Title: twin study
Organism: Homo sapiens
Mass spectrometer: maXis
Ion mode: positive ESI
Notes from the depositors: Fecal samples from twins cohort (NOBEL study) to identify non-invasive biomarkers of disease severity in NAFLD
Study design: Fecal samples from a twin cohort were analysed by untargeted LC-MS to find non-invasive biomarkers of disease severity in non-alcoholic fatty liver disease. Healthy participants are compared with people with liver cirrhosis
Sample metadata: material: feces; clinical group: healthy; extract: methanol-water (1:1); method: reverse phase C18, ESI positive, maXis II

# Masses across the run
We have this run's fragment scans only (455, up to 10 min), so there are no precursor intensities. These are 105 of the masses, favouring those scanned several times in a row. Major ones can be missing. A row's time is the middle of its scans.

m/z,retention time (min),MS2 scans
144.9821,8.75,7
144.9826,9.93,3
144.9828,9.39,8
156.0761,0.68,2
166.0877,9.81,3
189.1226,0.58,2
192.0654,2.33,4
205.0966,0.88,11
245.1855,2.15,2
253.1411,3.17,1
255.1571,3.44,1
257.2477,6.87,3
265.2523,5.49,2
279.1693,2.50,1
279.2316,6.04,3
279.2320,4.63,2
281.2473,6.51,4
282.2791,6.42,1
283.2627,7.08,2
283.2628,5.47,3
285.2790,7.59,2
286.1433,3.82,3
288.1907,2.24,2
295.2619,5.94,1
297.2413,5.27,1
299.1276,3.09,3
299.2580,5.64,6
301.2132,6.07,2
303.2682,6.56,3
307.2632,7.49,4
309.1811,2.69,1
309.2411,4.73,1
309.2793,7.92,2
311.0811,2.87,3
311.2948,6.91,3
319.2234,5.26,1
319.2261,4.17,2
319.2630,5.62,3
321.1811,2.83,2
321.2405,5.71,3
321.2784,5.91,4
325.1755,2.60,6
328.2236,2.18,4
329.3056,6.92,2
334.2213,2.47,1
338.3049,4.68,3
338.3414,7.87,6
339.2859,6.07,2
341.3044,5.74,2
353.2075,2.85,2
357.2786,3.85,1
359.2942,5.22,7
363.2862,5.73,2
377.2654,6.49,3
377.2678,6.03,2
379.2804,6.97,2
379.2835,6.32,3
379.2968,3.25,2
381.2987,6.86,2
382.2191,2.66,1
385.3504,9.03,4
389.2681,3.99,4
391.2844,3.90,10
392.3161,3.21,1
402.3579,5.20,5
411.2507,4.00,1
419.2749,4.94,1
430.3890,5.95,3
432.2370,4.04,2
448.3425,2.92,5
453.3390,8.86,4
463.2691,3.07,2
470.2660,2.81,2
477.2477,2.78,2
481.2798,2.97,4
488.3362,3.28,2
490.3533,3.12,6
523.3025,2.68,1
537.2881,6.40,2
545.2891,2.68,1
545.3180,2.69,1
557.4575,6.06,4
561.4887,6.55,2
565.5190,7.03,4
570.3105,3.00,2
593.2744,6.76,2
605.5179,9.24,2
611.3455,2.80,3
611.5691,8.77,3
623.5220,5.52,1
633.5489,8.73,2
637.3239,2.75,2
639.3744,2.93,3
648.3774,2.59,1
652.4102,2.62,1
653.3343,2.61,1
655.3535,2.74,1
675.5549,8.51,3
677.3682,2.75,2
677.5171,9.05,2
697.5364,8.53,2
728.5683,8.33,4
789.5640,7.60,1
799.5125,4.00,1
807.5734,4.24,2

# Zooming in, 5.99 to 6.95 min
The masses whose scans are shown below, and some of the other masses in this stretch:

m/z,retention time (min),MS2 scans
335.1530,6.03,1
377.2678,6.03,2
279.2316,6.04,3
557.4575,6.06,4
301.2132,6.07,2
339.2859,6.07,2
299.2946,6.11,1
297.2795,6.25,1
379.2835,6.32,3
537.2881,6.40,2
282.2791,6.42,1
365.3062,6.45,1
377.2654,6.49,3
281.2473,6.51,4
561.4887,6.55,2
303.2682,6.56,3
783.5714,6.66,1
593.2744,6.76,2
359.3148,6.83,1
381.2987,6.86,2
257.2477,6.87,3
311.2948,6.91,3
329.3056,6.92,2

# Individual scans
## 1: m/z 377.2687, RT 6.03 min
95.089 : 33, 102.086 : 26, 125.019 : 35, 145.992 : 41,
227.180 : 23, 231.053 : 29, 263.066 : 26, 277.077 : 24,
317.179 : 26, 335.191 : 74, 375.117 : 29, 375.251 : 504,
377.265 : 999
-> Best ion formula, uncertain: C23H37O4+. This scan alone may not settle the call.

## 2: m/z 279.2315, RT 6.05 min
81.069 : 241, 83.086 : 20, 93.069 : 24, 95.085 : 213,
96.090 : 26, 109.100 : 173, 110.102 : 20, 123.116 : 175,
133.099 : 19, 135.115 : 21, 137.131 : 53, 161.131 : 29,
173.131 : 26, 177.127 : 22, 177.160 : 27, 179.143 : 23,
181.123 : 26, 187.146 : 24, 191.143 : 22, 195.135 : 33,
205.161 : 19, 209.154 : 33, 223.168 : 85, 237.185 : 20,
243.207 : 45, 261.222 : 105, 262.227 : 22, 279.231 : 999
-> Probably FA 18:3, C18H30O2, as [M+H]+. Confidence 0.80.
Peaks:
- 279.231 = precursor
- 237.185 = C15H25O2+ (loss of C3H6)
- 223.168 = C14H23O2+ (loss of C4H8)
- 209.154 = C13H21O2+ (loss of C5H10)
- 191.143 = C13H19O+ (loss of C5H12O)
- 179.143 = C12H19O+
- 177.127 = C12H17O+
- 161.131 = C12H17+
- 123.116 = C9H15+
- 109.100 = C8H13+
- 95.085 = C7H11+
- 93.069 = C7H9+
- 83.086 = C6H11+
- 81.069 = C6H9+

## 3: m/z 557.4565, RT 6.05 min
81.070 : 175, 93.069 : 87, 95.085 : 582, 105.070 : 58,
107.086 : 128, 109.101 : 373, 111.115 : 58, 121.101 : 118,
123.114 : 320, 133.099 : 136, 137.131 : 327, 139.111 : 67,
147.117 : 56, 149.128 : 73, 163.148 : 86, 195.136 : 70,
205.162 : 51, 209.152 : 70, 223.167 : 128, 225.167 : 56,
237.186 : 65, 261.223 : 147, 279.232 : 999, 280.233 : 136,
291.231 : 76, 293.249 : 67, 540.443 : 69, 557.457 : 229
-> Elutes with scan 2, and together they fit one molecule, C18H30O2, as [M+H]+ there and [2M+H]+ here. The ion is then C36H61O4+.
Peaks:
- 557.457 = precursor
- 291.231 = C19H31O2+
- 279.232 = C18H31O2+
- 223.167 = C14H23O2+
- 209.152 = C13H21O2+
- 195.136 = C12H19O2+
- 163.148 = C12H19+
- 147.117 = C11H15+
- 139.111 = C9H15O+
- 137.131 = C10H17+
- 121.101 = C9H13+
- 111.115 = C8H15+
- 109.101 = C8H13+
- 105.070 = C8H9+
- 95.085 = C7H11+
- 93.069 = C7H9+
- 81.070 = C6H9+

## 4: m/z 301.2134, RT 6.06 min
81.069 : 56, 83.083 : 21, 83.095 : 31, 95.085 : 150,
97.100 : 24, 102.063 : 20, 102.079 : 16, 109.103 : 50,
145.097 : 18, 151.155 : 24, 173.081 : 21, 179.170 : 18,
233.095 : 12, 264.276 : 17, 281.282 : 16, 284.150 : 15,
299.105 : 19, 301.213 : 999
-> Appears at about the same time as scan 2, and the two masses fit one molecule, C18H30O2, as [M+H]+ there and [M+Na]+ here. That would make the ion C18H30NaO2+.

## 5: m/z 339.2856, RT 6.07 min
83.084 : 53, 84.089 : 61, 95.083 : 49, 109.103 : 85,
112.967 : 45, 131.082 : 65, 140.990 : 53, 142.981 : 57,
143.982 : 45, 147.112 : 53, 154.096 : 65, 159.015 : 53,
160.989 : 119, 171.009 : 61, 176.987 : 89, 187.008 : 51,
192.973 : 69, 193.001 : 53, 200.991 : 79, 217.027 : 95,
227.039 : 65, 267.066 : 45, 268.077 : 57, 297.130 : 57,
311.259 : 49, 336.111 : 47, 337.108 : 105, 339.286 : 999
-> The ion is C19H40NaO3+. Another ion of the same compound would help confirm this.

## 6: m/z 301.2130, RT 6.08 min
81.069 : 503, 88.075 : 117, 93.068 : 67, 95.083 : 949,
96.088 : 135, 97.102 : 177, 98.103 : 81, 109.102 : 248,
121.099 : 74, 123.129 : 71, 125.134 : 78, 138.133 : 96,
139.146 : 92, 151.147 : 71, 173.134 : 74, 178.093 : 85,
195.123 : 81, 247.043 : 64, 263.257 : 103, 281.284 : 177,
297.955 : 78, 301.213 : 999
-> Elutes with scan 2, and the two masses fit one molecule, C18H30O2, as [M+H]+ there and [M+Na]+ here. The ion is then C18H30NaO2+.
Peaks:
- 301.213 = precursor
- 151.147 = C11H19+
- 93.068 = C7H9+
- 81.069 = C6H9+

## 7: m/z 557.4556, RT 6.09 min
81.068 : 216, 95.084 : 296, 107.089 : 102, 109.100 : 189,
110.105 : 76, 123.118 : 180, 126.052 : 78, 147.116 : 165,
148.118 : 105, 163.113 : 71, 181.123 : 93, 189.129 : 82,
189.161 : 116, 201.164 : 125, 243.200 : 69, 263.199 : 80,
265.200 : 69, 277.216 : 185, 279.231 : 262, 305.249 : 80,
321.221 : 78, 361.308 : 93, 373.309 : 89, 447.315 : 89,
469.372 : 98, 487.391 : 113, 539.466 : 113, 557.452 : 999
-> Comes out with scan 2, and the two masses fit one molecule, C18H30O2, as [M+H]+ there and [2M+H]+ here. So this ion is probably C36H61O4+.

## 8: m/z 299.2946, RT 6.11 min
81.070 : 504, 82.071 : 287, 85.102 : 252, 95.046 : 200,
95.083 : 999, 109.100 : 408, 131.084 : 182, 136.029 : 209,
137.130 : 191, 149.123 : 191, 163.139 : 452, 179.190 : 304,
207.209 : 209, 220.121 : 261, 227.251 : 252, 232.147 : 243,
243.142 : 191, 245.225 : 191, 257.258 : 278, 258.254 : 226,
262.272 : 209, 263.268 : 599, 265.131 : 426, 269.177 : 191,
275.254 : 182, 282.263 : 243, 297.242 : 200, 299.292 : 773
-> Best ion formula, uncertain: C19H39O2+. Some main peaks are unassigned, so the spectrum may be mixed.

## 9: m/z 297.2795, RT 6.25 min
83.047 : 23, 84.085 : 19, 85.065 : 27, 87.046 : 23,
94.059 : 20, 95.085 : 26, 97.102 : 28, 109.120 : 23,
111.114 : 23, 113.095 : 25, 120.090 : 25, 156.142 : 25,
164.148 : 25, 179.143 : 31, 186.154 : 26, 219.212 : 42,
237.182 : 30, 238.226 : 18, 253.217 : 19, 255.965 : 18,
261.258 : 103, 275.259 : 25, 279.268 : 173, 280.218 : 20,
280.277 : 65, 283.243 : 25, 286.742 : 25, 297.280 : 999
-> Losses from the precursor: H2O to 279.268, 2 H2O to 261.258. Fragments with one fitting formula: 97.102 C7H13+, 95.085 C7H11+.

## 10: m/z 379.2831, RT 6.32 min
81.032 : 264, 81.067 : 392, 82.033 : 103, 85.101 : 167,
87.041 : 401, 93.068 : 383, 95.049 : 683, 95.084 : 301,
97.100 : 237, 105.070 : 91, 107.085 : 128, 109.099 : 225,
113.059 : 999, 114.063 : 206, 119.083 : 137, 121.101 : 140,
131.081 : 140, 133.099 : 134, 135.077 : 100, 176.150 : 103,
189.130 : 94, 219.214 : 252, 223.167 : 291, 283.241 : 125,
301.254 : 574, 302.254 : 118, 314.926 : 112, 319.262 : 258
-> Best ion formula, uncertain: C23H39O4+. This scan alone may not settle the call.

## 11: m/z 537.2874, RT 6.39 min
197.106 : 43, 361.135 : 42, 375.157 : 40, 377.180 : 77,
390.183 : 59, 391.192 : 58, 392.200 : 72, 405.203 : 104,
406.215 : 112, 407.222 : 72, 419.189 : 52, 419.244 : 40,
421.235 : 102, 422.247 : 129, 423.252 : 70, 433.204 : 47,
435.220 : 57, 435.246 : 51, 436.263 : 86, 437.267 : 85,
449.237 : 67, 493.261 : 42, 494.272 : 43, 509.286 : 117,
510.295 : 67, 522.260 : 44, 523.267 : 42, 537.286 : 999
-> Best ion formula, uncertain: C33H37N4O3+. This scan alone may not settle the call. Confidence 0.73.
Peaks:
- 537.286 = precursor
- 523.267 = C32H35N4O3+ (loss of CH2)
- 522.260 = C32H34N4O3+•
- 509.286 = C32H37N4O2+ (loss of CO)
- 437.267 = C29H33N4+
- 436.263 = C31H34NO+
- 433.204 = C30H27NO2+•
- 423.252 = C28H31N4+
- 422.247 = C30H32NO+
- 421.235 = C28H29N4+
- 407.222 = C27H27N4+
- 406.215 = C29H28NO+
- 392.200 = C28H26NO+
- 390.183 = C28H24NO+
- 375.157 = C25H19N4+
- 197.106 = C13H13N2+

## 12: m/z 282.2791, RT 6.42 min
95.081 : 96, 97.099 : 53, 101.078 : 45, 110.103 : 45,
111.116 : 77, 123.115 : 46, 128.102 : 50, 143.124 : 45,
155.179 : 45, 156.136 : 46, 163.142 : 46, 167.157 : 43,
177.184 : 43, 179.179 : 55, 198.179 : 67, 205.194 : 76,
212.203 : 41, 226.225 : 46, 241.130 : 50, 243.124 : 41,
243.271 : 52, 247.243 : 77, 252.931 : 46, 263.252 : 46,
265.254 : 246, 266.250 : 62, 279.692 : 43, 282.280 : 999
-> Fragments with one fitting formula: 155.179 C11H23+, 111.116 C8H15+.

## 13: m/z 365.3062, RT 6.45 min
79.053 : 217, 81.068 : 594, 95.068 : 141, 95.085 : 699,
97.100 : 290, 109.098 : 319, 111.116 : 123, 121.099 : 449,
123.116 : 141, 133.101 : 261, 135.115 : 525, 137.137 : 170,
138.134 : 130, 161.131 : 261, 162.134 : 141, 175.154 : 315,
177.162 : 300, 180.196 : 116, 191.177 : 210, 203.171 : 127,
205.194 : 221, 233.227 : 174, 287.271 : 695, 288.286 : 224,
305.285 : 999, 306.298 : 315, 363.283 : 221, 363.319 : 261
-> Best ion formula, uncertain: C23H41O3+.

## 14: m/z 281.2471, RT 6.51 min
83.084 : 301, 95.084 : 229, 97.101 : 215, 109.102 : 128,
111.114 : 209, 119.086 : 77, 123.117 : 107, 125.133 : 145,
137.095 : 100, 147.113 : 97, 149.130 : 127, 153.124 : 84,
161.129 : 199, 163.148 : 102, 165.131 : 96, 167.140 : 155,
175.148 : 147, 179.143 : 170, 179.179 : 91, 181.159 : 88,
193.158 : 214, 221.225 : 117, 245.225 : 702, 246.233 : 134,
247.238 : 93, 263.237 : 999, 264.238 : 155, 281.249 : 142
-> Ion C18H33O2+, likely [M+H]+ of C18H32O2; structure open. Confidence 0.83. Likely class: Fatty Acyls.
Peaks:
- 281.249 = precursor
- 263.237 = C18H31O+ (loss of H2O)
- 246.233 = C18H30+•
- 245.225 = C18H29+ (loss of 2 H2O)
- 221.225 = C16H29+ (loss of C2H4O2)
- 193.158 = C13H21O+ (loss of C5H12O)
- 181.159 = C12H21O+
- 179.179 = C13H23+
- 179.143 = C12H19O+
- 163.148 = C12H19+
- 137.095 = C9H13O+
- 125.133 = C9H17+
- 119.086 = C9H11+
- 97.101 = C7H13+
- 95.084 = C7H11+

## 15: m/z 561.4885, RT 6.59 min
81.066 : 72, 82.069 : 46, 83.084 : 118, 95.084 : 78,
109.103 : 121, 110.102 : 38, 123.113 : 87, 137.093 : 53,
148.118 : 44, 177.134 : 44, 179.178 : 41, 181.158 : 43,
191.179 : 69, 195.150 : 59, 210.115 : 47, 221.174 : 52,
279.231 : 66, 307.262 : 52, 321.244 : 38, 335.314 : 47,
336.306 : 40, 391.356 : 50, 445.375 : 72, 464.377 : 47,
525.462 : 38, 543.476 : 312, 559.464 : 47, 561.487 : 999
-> Best ion formula, uncertain: C36H65O4+.

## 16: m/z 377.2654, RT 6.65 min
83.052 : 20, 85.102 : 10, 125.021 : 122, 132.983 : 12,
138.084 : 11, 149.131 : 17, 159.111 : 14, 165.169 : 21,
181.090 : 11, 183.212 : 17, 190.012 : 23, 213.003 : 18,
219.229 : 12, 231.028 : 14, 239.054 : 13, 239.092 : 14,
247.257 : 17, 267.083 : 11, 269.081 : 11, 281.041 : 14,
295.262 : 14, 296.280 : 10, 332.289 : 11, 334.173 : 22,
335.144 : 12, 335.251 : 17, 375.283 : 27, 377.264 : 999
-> Best ion formula, uncertain: C23H37O4+. This scan alone may not settle the call.

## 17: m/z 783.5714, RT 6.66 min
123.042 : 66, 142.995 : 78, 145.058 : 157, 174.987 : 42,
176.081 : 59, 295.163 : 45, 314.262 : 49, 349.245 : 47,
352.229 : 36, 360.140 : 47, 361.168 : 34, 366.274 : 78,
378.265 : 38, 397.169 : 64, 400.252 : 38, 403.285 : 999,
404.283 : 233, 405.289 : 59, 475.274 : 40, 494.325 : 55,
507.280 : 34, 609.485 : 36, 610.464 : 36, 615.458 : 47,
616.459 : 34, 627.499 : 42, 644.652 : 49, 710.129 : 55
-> [M+H]+ of C48H78O8; a weak lead is CC(CCC(=O)O)C1CCC2C3C(O)CC4CC(OC(=O)CCC(C)C5CCC6C7C(O)CC8CC(O)CCC8(C)C7CC(O)C56C)CCC4(C)C3CCC12C or something close to it. This scan alone may not settle the call. Confidence 0.50.
Peaks:
- 627.499 = C40H67O5+
- 615.458 = C38H63O6+
- 403.285 = C25H39O4+
- 174.987 = C5H3O7+
Possible structures for C48H78O8 [M+H]+ (probability):
- CC(CCC(=O)O)C1CCC2C3C(O)CC4CC(OC(=O)CCC(C)C5CCC6C7C(O)CC8CC(O)CCC8(C)C7CC(O)C56C)CCC4(C)C3CCC12C, p=0.31
- CC(CCC(=O)OC1CCC2(C)C(C1)CC(O)C1C2CC(O)C2(C)C(C(C)CCC(=O)O)CCC12)C1CCC2C3CCC4CC(O)CCC4(C)C3CC(O)C12C, p=0.08
- CC(CCC(=O)OC1CCC2(C)C(C1)CC(O)C1C2CC(O)C2(C)C(C(C)CCC(=O)O)CCC12)C1CCC2C3C(O)CC4CC(O)CCC4(C)C3CCC12C, p=0.05
- none of these, p=0.56

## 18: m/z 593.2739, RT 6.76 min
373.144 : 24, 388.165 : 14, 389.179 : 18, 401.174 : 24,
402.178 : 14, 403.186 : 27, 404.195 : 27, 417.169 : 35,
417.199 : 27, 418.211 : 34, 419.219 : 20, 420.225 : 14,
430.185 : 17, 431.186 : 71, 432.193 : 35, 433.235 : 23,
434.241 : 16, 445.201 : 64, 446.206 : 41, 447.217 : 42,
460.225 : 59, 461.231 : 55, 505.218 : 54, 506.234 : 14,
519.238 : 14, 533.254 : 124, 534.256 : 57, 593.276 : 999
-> Best ion formula, uncertain: C35H37N4O5+. Confidence 0.57.
Peaks:
- 593.276 = precursor
- 533.254 = C33H33N4O3+ (loss of C2H4O2)
- 519.238 = C32H31N4O3+ (loss of C3H6O2)
- 505.218 = C31H29N4O3+ (loss of C4H8O2)
- 461.231 = C30H29N4O+
- 460.225 = C32H30NO2+
- 447.217 = C29H27N4O+
- 446.206 = C26H28N3O4+
- 434.241 = C26H32N3O3+
- 432.193 = C30H26NO2+
- 431.186 = C28H23N4O+
- 430.185 = C26H26N2O4+•
- 420.225 = C25H30N3O3+
- 418.211 = C25H28N3O3+
- 404.195 = C24H26N3O3+
- 402.178 = C24H24N3O3+
- 389.179 = C19H25N4O5+
- 373.144 = C25H17N4+
Possible structures for C35H36N4O5 [M+H]+ (probability):
- C=Cc1c(C)c2[nH]c1=CC1=NC(=CC3=NC(=CC4=C(C)C(=CO)C(=N4)C=2)C(C)=C3CCC(=O)OC)C(CCC(=O)OC)=C1C, p=0.09
- C=CC=C1c2cc3[nH]c(cc4nc(cc5[nH]c(cc(n2)C1(C)O)c(C=C)c5C)C(C)=C4CCC(=O)O)c(CCC(=O)O)c3C, p=0.05
- none of these, p=0.86

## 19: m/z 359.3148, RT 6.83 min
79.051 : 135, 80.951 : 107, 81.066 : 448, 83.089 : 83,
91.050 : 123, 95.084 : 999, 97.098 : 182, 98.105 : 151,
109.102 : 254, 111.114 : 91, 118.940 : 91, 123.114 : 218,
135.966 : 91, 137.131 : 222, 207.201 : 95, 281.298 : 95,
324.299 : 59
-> The ion is C21H43O4+. This scan alone may not settle the call. Some main peaks are unassigned, so the spectrum may be mixed.

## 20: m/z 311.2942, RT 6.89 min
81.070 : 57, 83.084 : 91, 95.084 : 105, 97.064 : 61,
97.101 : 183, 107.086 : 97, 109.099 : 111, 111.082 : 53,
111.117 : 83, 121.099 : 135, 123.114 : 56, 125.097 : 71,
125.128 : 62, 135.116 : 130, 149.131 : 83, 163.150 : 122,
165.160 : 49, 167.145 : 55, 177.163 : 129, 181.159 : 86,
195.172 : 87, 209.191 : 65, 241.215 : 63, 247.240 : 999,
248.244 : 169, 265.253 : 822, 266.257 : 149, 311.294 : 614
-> The ion is C20H39O2+. This scan alone may not settle the call.

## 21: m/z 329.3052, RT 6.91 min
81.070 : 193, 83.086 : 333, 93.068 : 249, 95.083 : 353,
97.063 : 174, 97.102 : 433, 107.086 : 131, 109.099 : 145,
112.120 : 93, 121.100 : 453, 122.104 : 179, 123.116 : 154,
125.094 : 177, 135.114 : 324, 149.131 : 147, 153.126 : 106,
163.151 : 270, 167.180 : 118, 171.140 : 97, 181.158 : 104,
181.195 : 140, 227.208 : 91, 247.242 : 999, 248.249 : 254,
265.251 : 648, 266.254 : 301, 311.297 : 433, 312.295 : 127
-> The ion is C20H41O3+. This scan alone may not settle the call. Confidence 0.96.
Peaks:
- 265.251 = C18H33O+
- 247.242 = C18H31+
- 181.195 = C13H25+
- 153.126 = C10H17O+
- 149.131 = C11H17+
- 123.116 = C9H15+
- 121.100 = C9H13+
- 107.086 = C8H11+
- 83.086 = C6H11+
- 81.070 = C6H9+

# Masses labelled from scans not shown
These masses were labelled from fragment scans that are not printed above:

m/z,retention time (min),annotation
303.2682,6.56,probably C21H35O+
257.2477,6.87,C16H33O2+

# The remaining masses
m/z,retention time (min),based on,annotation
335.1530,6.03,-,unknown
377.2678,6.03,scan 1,tentatively C23H37O4+
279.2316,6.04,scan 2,"likely FA 18:3, C18H30O2 [M+H]+"
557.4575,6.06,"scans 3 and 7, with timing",probably [2M+H]+ of the molecule that gives 279.2316 (likely FA 18:3)
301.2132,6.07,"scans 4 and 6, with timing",probably [M+Na]+ of the molecule that gives 279.2316 (likely FA 18:3)
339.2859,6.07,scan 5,probably C19H40NaO3+
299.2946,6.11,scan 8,tentatively C19H39O2+ (the spectrum may be mixed)
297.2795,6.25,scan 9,unknown
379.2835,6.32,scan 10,tentatively C23H39O4+
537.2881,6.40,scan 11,tentatively C33H37N4O3+
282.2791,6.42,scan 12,unknown
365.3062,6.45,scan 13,tentatively C23H41O3+
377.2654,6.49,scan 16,tentatively C23H37O4+
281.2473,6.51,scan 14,probably C18H32O2 [M+H]+
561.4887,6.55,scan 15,tentatively C36H65O4+
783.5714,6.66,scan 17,"tentatively CC(CCC(=O)O)C1CCC2C3C(O)CC4CC(OC(=O)CCC(C)C5CCC6C7C(O)CC8CC(O)CCC8(C)C7CC(O)C56C)CCC4(C)C3CCC12C or an isomer, C48H78O8 [M+H]+"
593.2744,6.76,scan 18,tentatively C35H37N4O5+
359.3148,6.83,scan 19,probably C21H43O4+ (the spectrum may be mixed)
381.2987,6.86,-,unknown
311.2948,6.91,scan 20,probably C20H39O2+
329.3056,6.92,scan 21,probably C20H41O3+

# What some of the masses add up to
- At 6.04 min, 3 masses probably come from one molecule, likely FA 18:3 (C18H30O2): 279.2316 [M+H]+, 301.2132 [M+Na]+ and 557.4575 [2M+H]+.